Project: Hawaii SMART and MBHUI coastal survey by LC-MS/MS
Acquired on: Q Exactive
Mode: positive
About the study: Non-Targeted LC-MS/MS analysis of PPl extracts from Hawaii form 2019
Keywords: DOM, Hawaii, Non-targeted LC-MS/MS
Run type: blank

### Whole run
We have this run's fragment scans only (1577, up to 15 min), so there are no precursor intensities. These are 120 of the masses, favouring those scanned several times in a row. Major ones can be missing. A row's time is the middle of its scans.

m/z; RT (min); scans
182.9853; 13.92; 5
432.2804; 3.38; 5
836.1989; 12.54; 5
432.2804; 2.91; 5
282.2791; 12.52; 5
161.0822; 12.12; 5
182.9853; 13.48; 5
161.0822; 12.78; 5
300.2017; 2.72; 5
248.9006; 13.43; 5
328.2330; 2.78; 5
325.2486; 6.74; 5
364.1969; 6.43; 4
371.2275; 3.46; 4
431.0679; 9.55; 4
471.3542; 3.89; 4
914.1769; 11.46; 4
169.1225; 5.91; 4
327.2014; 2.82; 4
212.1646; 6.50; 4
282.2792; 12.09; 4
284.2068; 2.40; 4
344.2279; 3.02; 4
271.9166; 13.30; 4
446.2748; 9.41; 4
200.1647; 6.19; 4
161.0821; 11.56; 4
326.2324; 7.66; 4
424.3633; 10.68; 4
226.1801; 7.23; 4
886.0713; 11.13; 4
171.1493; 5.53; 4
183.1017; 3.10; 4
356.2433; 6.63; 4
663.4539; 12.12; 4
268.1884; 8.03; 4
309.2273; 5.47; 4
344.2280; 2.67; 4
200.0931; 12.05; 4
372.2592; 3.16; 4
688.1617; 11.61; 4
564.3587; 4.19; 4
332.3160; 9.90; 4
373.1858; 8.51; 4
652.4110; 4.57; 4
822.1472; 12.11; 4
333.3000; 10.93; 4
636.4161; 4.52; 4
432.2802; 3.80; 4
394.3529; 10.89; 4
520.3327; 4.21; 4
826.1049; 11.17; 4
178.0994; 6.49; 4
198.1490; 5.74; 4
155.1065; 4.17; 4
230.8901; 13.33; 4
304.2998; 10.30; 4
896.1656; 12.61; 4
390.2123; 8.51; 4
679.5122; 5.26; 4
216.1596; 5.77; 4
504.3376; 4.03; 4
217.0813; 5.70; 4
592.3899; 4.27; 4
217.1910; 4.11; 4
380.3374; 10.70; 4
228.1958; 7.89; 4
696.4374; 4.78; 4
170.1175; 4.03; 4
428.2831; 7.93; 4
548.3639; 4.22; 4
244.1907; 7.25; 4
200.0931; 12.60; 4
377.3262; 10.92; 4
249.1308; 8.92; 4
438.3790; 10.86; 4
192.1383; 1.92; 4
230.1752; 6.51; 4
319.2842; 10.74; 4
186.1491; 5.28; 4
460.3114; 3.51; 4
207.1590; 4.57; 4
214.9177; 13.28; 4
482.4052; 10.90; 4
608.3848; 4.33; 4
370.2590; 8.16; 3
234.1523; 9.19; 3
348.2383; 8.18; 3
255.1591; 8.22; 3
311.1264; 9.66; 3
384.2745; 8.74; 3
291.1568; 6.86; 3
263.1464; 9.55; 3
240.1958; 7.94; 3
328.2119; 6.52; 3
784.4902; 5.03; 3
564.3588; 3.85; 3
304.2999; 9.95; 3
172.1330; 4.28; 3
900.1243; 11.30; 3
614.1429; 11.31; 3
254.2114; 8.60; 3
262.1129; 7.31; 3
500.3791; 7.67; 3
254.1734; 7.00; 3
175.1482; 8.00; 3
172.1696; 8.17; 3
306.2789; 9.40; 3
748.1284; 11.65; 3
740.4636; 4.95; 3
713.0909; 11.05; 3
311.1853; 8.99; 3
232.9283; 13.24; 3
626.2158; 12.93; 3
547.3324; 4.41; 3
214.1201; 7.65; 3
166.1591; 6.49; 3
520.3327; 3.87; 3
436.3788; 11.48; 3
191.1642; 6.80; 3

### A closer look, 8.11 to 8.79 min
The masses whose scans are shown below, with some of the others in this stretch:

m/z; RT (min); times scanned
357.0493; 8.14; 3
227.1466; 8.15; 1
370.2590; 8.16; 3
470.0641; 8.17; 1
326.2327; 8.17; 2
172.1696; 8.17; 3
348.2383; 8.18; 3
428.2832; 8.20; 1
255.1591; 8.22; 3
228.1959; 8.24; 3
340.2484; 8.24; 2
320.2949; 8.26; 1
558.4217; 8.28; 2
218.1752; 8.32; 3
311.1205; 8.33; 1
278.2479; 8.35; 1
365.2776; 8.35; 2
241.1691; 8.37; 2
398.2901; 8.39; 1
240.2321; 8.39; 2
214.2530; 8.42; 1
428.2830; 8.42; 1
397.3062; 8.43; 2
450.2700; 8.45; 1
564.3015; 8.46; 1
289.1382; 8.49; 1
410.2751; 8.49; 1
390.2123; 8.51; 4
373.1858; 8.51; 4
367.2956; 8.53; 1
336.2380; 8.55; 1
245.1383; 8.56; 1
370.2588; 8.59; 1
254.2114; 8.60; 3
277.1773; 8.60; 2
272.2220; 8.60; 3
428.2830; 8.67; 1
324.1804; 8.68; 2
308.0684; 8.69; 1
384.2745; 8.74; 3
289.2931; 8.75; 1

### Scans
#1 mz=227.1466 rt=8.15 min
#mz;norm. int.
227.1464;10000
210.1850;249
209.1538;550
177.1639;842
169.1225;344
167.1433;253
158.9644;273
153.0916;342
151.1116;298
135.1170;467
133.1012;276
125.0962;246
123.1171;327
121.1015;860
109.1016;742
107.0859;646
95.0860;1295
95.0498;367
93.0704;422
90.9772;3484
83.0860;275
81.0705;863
Tentative composition C13H23OS+. This spectrum alone may not be enough to confirm it.
Peaks: 227.1464 = C13H23OS+ precursor | 177.1639 = C13H21+ | 167.1433 = C11H19O+ | 151.1116 = C10H15O+ | 135.1170 = C10H15+ | 133.1012 = C10H13+ | 125.0962 = C8H13O+ | 123.1171 = C9H15+ | 121.1015 = C9H13+ | 109.1016 = C8H13+ | 107.0859 = C8H11+ | 95.0860 = C7H11+ | 95.0498 = C6H7O+ | 93.0704 = C7H9+ | 83.0860 = C6H11+ | 81.0705 = C6H9+

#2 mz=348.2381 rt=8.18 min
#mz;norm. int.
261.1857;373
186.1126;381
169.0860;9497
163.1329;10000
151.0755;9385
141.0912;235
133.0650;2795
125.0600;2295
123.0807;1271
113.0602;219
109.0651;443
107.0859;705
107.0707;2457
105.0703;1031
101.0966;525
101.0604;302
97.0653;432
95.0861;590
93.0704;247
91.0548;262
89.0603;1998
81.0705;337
Composition C17H34NO6+; not identified further.
Peaks: 169.0860 = C9H13O3+ | 163.1329 = C8H19O3+ | 151.0755 = C9H11O2+ | 133.0650 = C9H9O+ | 125.0600 = C7H9O2+ | 123.0807 = C8H11O+ | 109.0651 = C7H9O+ | 107.0859 = C8H11+ | 107.0707 = C4H11O3+ | 105.0703 = C8H9+ | 101.0966 = C6H13O+ | 97.0653 = C6H9O+ | 95.0861 = C7H11+ | 89.0603 = C4H9O2+

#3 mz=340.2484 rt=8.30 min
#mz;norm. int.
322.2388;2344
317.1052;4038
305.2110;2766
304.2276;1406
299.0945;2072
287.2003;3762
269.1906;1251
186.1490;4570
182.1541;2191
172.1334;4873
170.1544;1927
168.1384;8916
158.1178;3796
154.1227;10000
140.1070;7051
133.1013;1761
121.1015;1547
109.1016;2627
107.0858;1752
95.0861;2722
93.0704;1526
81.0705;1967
Composition C19H34NO4+; not identified further.
Peaks: 322.2388 = C19H32NO3+ | 304.2276 = C19H30NO2+ | 269.1906 = C19H25O+ | 186.1490 = C10H20NO2+ | 182.1541 = C11H20NO+ | 172.1334 = C9H18NO2+ | 170.1544 = C10H20NO+ | 168.1384 = C10H18NO+ | 158.1178 = C8H16NO2+ | 154.1227 = C9H16NO+ | 133.1013 = C10H13+ | 121.1015 = C9H13+ | 109.1016 = C8H13+ | 107.0858 = C8H11+ | 95.0861 = C7H11+ | 93.0704 = C7H9+ | 81.0705 = C6H9+

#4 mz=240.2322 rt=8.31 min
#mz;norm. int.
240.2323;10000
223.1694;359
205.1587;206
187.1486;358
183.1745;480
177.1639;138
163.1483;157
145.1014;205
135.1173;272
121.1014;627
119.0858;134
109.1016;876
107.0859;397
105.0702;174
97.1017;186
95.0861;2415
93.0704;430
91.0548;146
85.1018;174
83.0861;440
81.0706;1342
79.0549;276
Composition C15H30NO+; not identified further.
Peaks: 240.2323 = C15H30NO+ precursor | 183.1745 = C12H23O+ | 177.1639 = C13H21+ | 163.1483 = C12H19+ | 121.1014 = C9H13+ | 119.0858 = C9H11+ | 109.1016 = C8H13+ | 107.0859 = C8H11+ | 105.0702 = C8H9+ | 97.1017 = C7H13+ | 95.0861 = C7H11+ | 93.0704 = C7H9+ | 91.0548 = C7H7+ | 85.1018 = C6H13+ | 83.0861 = C6H11+ | 81.0706 = C6H9+ | 79.0549 = C6H7+

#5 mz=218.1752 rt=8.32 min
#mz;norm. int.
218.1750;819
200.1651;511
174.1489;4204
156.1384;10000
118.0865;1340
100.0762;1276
Composition C11H24NO3+; not identified further.
Peaks: 218.1750 = C11H24NO3+ precursor | 200.1651 = C11H22NO2+ | 174.1489 = C9H20NO2+ | 156.1384 = C9H18NO+ | 118.0865 = C5H12NO2+ | 100.0762 = C5H10NO+

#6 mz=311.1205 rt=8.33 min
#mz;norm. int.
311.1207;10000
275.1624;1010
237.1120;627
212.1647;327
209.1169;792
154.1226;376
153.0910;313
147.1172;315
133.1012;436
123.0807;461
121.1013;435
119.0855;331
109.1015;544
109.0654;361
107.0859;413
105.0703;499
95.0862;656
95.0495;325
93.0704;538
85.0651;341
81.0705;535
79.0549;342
Small ions: 147.1172 C11H15+, 133.1012 C10H13+, 123.0807 C8H11O+, 121.1013 C9H13+, 119.0855 C9H11+, 109.1015 C8H13+, 109.0654 C7H9O+, 107.0859 C8H11+, 105.0703 C8H9+, 95.0862 C7H11+, 95.0495 C6H7O+, 93.0704 C7H9+, 85.0651 C5H9O+, 81.0705 C6H9+, 79.0549 C6H7+.

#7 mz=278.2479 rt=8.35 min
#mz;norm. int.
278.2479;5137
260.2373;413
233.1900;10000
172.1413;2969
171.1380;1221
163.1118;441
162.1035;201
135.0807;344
Composition C18H32NO+; not identified further.
Peaks: 278.2479 = C18H32NO+ precursor | 260.2373 = C18H30N+ | 233.1900 = C16H25O+ | 163.1118 = C11H15O+

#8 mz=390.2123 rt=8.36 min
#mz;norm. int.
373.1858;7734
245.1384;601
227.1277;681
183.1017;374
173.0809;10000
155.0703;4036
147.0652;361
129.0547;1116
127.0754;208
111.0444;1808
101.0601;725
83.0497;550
Likely formula C18H28O8 ([M+NH4]+, ion C18H32NO8+). Class: Carboxylic acids and derivatives.
Structure candidates for C18H28O8 [M+NH4]+, most likely first: O=C1CCCCC(=O)OCCOC(=O)CCCCC(=O)OCCCCO1 (in silico) 0.11 | other 0.89
Peaks: 373.1858 = C18H29O8+ | 245.1384 = C12H21O5+ | 227.1277 = C12H19O4+ | 173.0809 = C8H13O4+ | 155.0703 = C8H11O3+ | 129.0547 = C6H9O3+ | 111.0444 = C6H7O2+ | 101.0601 = C5H9O2+ | 83.0497 = C5H7O+

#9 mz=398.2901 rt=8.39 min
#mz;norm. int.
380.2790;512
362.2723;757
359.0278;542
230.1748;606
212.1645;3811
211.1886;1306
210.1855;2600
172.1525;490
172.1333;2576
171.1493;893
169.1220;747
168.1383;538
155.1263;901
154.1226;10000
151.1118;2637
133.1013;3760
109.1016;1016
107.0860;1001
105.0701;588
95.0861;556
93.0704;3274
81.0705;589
Likely formula C22H39NO5 ([M+H]+, ion C22H40NO5+).
Peaks: 212.1645 = C12H22NO2+ | 210.1855 = C13H24NO+ | 172.1333 = C9H18NO2+ | 169.1220 = C10H17O2+ | 168.1383 = C10H18NO+ | 154.1226 = C9H16NO+ | 151.1118 = C10H15O+ | 133.1013 = C10H13+ | 109.1016 = C8H13+ | 107.0860 = C8H11+ | 105.0701 = C8H9+ | 95.0861 = C7H11+ | 93.0704 = C7H9+ | 81.0705 = C6H9+

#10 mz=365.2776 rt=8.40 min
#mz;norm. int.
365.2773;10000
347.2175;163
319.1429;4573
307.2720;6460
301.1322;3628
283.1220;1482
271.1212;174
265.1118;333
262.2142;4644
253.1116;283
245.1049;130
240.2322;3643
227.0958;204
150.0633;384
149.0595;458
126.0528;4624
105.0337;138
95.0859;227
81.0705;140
Tentative composition C19H38N2NaO3+.

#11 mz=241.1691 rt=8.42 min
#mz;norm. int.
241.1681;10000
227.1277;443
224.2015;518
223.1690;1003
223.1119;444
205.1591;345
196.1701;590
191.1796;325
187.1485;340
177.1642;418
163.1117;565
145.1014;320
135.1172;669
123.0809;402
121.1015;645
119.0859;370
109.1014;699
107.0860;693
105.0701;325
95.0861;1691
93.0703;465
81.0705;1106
Small ions: 145.1014 C11H13+, 135.1172 C10H15+, 121.1015 C9H13+, 119.0859 C9H11+, 109.1014 C8H13+, 107.0860 C8H11+, 105.0701 C8H9+, 95.0861 C7H11+, 93.0703 C7H9+, 81.0705 C6H9+.

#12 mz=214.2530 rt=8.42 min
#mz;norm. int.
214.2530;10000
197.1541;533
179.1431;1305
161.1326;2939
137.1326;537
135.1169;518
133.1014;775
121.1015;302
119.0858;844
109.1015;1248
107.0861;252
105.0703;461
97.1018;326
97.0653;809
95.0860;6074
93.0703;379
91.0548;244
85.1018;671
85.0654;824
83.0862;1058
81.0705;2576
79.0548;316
Tentative composition C14H32N+.

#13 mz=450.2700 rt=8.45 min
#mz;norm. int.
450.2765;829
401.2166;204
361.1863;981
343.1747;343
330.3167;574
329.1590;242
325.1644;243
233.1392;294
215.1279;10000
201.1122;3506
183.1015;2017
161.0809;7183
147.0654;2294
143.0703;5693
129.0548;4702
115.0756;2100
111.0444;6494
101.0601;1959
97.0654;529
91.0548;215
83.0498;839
Likely formula C21H36O9 ([M+NH4]+, ion C21H40NO9+).
Peaks: 450.2765 = C21H40NO9+ precursor | 361.1863 = C17H29O8+ | 215.1279 = C11H19O4+ | 201.1122 = C10H17O4+ | 183.1015 = C10H15O3+ | 161.0809 = C7H13O4+ | 147.0654 = C6H11O4+ | 143.0703 = C7H11O3+ | 129.0548 = C6H9O3+ | 115.0756 = C6H11O2+ | 111.0444 = C6H7O2+ | 101.0601 = C5H9O2+ | 97.0654 = C6H9O+ | 83.0498 = C5H7O+

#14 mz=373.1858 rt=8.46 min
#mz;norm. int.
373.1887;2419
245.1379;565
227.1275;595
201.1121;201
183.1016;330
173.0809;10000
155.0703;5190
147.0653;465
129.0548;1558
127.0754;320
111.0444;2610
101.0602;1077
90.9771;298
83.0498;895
Appears at about the same time as scan 8, and the two masses fit one molecule, C18H28O8, as [M+NH4]+ there and [M+H]+ here. The ion is then C18H29O8+.
Structure candidates for C18H28O8 [M+H]+, most likely first: O=C1CCCCC(=O)OCCOC(=O)CCCCC(=O)OCCCCO1 (in silico) 0.12 | O=C1CCCCC(=O)OCCCCOC(=O)CCC(=O)OCCCCO1 (in silico) 0.03 | other 0.85
Peaks: 373.1887 = C18H29O8+ precursor | 173.0809 = C8H13O4+ | 155.0703 = C8H11O3+ | 147.0653 = C6H11O4+ | 129.0548 = C6H9O3+ | 111.0444 = C6H7O2+ | 101.0602 = C5H9O2+ | 83.0498 = C5H7O+

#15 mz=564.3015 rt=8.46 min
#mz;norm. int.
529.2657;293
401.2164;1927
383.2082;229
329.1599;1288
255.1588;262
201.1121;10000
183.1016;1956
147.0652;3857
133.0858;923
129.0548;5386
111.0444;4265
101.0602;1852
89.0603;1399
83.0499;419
Likely formula C26H42O12 ([M+NH4]+, ion C26H46NO12+). Class: Carboxylic acids and derivatives.
Structure candidates for C26H42O12 [M+NH4]+, most likely first: O=C(O)CCCCC(=O)OCCCCOC(=O)CCCCC(=O)OCCCCOC(=O)CCCCC(=O)O (in silico) 0.18 | other 0.82
Peaks: 329.1599 = C16H25O7+ | 201.1121 = C10H17O4+ | 183.1016 = C10H15O3+ | 147.0652 = C6H11O4+ | 133.0858 = C6H13O3+ | 129.0548 = C6H9O3+ | 111.0444 = C6H7O2+ | 101.0602 = C5H9O2+ | 89.0603 = C4H9O2+ | 83.0499 = C5H7O+

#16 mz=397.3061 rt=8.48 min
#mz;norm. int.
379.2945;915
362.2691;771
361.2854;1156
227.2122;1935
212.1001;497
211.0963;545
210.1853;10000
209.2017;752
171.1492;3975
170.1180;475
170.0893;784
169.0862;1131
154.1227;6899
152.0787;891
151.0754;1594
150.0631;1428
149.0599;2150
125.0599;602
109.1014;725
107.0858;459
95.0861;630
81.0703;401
Likely formula C22H40N2O4 ([M+H]+, ion C22H41N2O4+).
Peaks: 362.2691 = C22H36NO3+ | 361.2854 = C22H37N2O2+ | 227.2122 = C13H27N2O+ | 211.0963 = C11H15O4+ | 210.1853 = C13H24NO+ | 209.2017 = C13H25N2+ | 171.1492 = C9H19N2O+ | 170.1180 = C9H16NO2+ | 169.0862 = C9H13O3+ | 154.1227 = C9H16NO+ | 151.0754 = C9H11O2+ | 149.0599 = C9H9O2+ | 125.0599 = C7H9O2+ | 109.1014 = C8H13+ | 107.0858 = C8H11+ | 95.0861 = C7H11+ | 81.0703 = C6H9+

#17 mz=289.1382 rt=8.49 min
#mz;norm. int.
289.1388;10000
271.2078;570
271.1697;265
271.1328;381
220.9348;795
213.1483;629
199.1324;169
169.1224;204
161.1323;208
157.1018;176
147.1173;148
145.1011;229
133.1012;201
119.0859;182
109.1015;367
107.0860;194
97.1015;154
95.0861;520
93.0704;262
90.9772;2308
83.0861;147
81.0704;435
Small ions: 157.1018 C12H13+, 147.1173 C11H15+, 133.1012 C10H13+, 119.0859 C9H11+, 109.1015 C8H13+, 107.0860 C8H11+, 97.1015 C7H13+, 95.0861 C7H11+, 93.0704 C7H9+, 83.0861 C6H11+, 81.0704 C6H9+.

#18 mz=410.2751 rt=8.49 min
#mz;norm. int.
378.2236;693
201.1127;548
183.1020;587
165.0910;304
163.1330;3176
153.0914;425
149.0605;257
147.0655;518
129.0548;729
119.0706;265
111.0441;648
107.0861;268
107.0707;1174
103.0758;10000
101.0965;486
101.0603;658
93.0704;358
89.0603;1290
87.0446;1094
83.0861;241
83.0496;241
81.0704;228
Tentative composition C19H40NO8+.
Peaks: 201.1127 = C10H17O4+ | 183.1020 = C10H15O3+ | 163.1330 = C8H19O3+ | 153.0914 = C9H13O2+ | 147.0655 = C6H11O4+ | 129.0548 = C6H9O3+ | 111.0441 = C6H7O2+ | 107.0707 = C4H11O3+ | 103.0758 = C5H11O2+ | 101.0965 = C6H13O+ | 101.0603 = C5H9O2+ | 89.0603 = C4H9O2+ | 87.0446 = C4H7O2+

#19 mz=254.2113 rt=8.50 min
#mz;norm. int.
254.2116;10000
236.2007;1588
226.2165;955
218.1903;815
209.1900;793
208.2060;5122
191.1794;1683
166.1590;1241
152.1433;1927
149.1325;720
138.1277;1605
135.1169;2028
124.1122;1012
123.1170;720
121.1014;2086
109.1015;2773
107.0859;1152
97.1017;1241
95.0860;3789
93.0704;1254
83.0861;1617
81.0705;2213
Composition C15H28NO2+; not identified further.
Peaks: 254.2116 = C15H28NO2+ precursor | 236.2007 = C15H26NO+ | 226.2165 = C14H28NO+ | 218.1903 = C15H24N+ | 209.1900 = C14H25O+ | 208.2060 = C14H26N+ | 191.1794 = C14H23+ | 166.1590 = C11H20N+ | 152.1433 = C10H18N+ | 149.1325 = C11H17+ | 138.1277 = C9H16N+ | 135.1169 = C10H15+ | 124.1122 = C8H14N+ | 123.1170 = C9H15+ | 121.1014 = C9H13+ | 109.1015 = C8H13+ | 107.0859 = C8H11+ | 97.1017 = C7H13+ | 95.0860 = C7H11+ | 93.0704 = C7H9+ | 83.0861 = C6H11+ | 81.0705 = C6H9+

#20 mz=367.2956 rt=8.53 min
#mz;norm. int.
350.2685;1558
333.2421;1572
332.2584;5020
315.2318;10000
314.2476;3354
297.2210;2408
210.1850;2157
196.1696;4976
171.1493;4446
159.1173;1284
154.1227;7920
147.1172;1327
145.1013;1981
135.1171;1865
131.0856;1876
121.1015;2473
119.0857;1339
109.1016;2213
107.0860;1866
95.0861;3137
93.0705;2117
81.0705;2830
Small ions: 171.1493 C9H19N2O+, 159.1173 C12H15+, 147.1172 C11H15+, 145.1013 C11H13+, 135.1171 C10H15+, 131.0856 C10H11+, 121.1015 C9H13+, 119.0857 C9H11+, 109.1016 C8H13+, 107.0860 C8H11+, 95.0861 C7H11+, 93.0705 C7H9+, 81.0705 C6H9+.

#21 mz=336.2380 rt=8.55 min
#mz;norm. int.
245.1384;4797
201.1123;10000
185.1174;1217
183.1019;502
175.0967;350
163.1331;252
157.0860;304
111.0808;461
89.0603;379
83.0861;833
Likely formula C16H30O6 ([M+NH4]+, ion C16H34NO6+). Much of the strong signal is not assigned to this ion.

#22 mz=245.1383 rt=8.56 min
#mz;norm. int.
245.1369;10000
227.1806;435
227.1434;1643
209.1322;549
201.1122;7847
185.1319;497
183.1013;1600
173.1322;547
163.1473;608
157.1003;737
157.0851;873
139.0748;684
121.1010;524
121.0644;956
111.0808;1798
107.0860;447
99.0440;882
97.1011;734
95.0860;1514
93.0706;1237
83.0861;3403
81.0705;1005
Precursor loses C6H10O5 to 83.0861. Formula candidates: C12H21O5+ 0.67. Top candidate: [M+H]+ of C12H20O5. Under C12H21O5+: assigned ions: 201.1122 C10H17O4+, 183.1013 C10H15O3+, 121.1010 C9H13+, 121.0644 C8H9O+, 111.0808 C7H11O+, 107.0860 C8H11+, 99.0440 C5H7O2+, 97.1011 C7H13+, 95.0860 C7H11+, 93.0706 C7H9+, 83.0861 C6H11+, 81.0705 C6H9+.

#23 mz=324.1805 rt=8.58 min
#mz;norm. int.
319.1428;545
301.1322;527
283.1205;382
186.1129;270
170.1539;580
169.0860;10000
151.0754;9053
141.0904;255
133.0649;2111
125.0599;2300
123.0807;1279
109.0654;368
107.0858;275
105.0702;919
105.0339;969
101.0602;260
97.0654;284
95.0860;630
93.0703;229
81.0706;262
Likely formula C17H22O5 ([M+NH4]+, ion C17H26NO5+).
Peaks: 170.1539 = C10H20NO+ | 169.0860 = C9H13O3+ | 151.0754 = C9H11O2+ | 133.0649 = C9H9O+ | 125.0599 = C7H9O2+ | 123.0807 = C8H11O+ | 105.0702 = C8H9+ | 105.0339 = C7H5O+ | 95.0860 = C7H11+

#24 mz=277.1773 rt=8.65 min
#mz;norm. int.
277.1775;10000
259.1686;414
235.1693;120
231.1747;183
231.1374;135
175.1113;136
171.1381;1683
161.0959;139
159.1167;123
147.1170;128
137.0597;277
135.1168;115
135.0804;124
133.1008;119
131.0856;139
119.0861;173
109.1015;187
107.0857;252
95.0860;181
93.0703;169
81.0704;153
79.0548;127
Composition C15H26NaO3+; not identified further. This ion alone may not settle the call.
Peaks: 277.1775 = C15H26NaO3+ precursor | 259.1686 = C15H24NaO2+ | 235.1693 = C15H23O2+ | 171.1381 = C10H19O2+ | 159.1167 = C12H15+ | 147.1170 = C11H15+ | 137.0597 = C8H9O2+ | 135.1168 = C10H15+ | 135.0804 = C9H11O+ | 133.1008 = C10H13+ | 131.0856 = C10H11+ | 119.0861 = C9H11+ | 109.1015 = C8H13+ | 107.0857 = C8H11+ | 95.0860 = C7H11+ | 93.0703 = C7H9+ | 81.0704 = C6H9+ | 79.0548 = C6H7+

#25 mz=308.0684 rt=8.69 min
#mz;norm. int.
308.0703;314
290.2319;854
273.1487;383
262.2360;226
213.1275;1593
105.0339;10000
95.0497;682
Small ions: 95.0497 C6H7O+. Formula candidates: C15H15ClNO4+ 0.10.

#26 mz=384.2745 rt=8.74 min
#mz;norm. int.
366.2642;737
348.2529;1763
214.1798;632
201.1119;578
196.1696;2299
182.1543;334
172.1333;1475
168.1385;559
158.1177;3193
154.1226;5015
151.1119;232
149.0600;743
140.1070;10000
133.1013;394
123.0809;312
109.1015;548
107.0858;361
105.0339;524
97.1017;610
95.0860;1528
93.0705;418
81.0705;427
Likely formula C21H37NO5 ([M+H]+, ion C21H38NO5+).
Peaks: 366.2642 = C21H36NO4+ | 201.1119 = C10H17O4+ | 196.1696 = C12H22NO+ | 172.1333 = C9H18NO2+ | 168.1385 = C10H18NO+ | 158.1177 = C8H16NO2+ | 154.1226 = C9H16NO+ | 149.0600 = C9H9O2+ | 140.1070 = C8H14NO+ | 109.1015 = C8H13+ | 105.0339 = C7H5O+ | 97.1017 = C7H13+ | 95.0860 = C7H11+ | 93.0705 = C7H9+ | 81.0705 = C6H9+

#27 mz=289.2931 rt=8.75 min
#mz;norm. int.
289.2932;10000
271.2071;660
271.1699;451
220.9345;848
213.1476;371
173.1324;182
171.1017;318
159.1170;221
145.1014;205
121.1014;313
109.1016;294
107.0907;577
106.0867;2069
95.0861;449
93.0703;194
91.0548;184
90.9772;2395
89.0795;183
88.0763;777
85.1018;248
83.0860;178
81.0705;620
Tentative composition C17H38NO2+. The selected precursor is its M+1 isotope peak.

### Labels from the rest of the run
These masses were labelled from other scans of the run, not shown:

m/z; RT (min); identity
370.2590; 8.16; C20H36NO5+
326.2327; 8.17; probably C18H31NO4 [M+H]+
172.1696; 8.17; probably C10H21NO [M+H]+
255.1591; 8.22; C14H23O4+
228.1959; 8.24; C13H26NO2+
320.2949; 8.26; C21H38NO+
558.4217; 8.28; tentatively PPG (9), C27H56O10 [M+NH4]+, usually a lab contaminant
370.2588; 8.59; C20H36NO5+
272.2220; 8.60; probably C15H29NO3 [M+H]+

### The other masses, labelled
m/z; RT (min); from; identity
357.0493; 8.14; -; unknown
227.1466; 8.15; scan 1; tentatively C13H23OS+
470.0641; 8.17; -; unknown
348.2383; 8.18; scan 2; C17H34NO6+
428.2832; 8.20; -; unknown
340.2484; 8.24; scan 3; C19H34NO4+
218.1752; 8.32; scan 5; C11H24NO3+
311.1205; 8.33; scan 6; unknown
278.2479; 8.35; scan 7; C18H32NO+
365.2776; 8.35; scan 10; tentatively C19H38N2NaO3+
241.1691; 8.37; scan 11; unknown
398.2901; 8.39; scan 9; probably C22H39NO5 [M+H]+
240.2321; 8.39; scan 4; C15H30NO+
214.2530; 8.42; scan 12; tentatively C14H32N+
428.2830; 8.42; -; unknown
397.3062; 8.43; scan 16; probably C22H40N2O4 [M+H]+
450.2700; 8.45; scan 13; probably C21H36O9 [M+NH4]+
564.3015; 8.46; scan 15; probably C26H42O12 [M+NH4]+
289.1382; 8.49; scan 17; unknown
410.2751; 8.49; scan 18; tentatively C19H40NO8+
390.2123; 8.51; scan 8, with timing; probably [M+NH4]+ of the molecule that gives 373.1858 (C18H28O8)
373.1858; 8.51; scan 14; probably C18H28O8 [M+H]+
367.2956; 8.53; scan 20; unknown
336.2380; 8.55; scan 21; probably C16H30O6 [M+NH4]+ (the spectrum may be mixed)
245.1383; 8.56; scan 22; unknown
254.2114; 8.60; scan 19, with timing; probably [M+H-H2O]+ of the molecule that gives 272.2220 (C15H29NO3)
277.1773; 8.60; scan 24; probably C15H26NaO3+
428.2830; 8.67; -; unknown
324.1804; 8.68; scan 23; probably C17H22O5 [M+NH4]+
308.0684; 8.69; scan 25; unknown
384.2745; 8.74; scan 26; probably C21H37NO5 [M+H]+
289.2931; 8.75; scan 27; perhaps an isotope peak of C17H38NO2+

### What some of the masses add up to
- At 8.51 min, 2 masses probably come from one molecule, C18H28O8: 373.1858 [M+H]+ and 390.2123 [M+NH4]+.
- At 8.60 min, 2 masses probably come from one molecule, C15H29NO3: 272.2220 [M+H]+ and 254.2114 [M+H-H2O]+.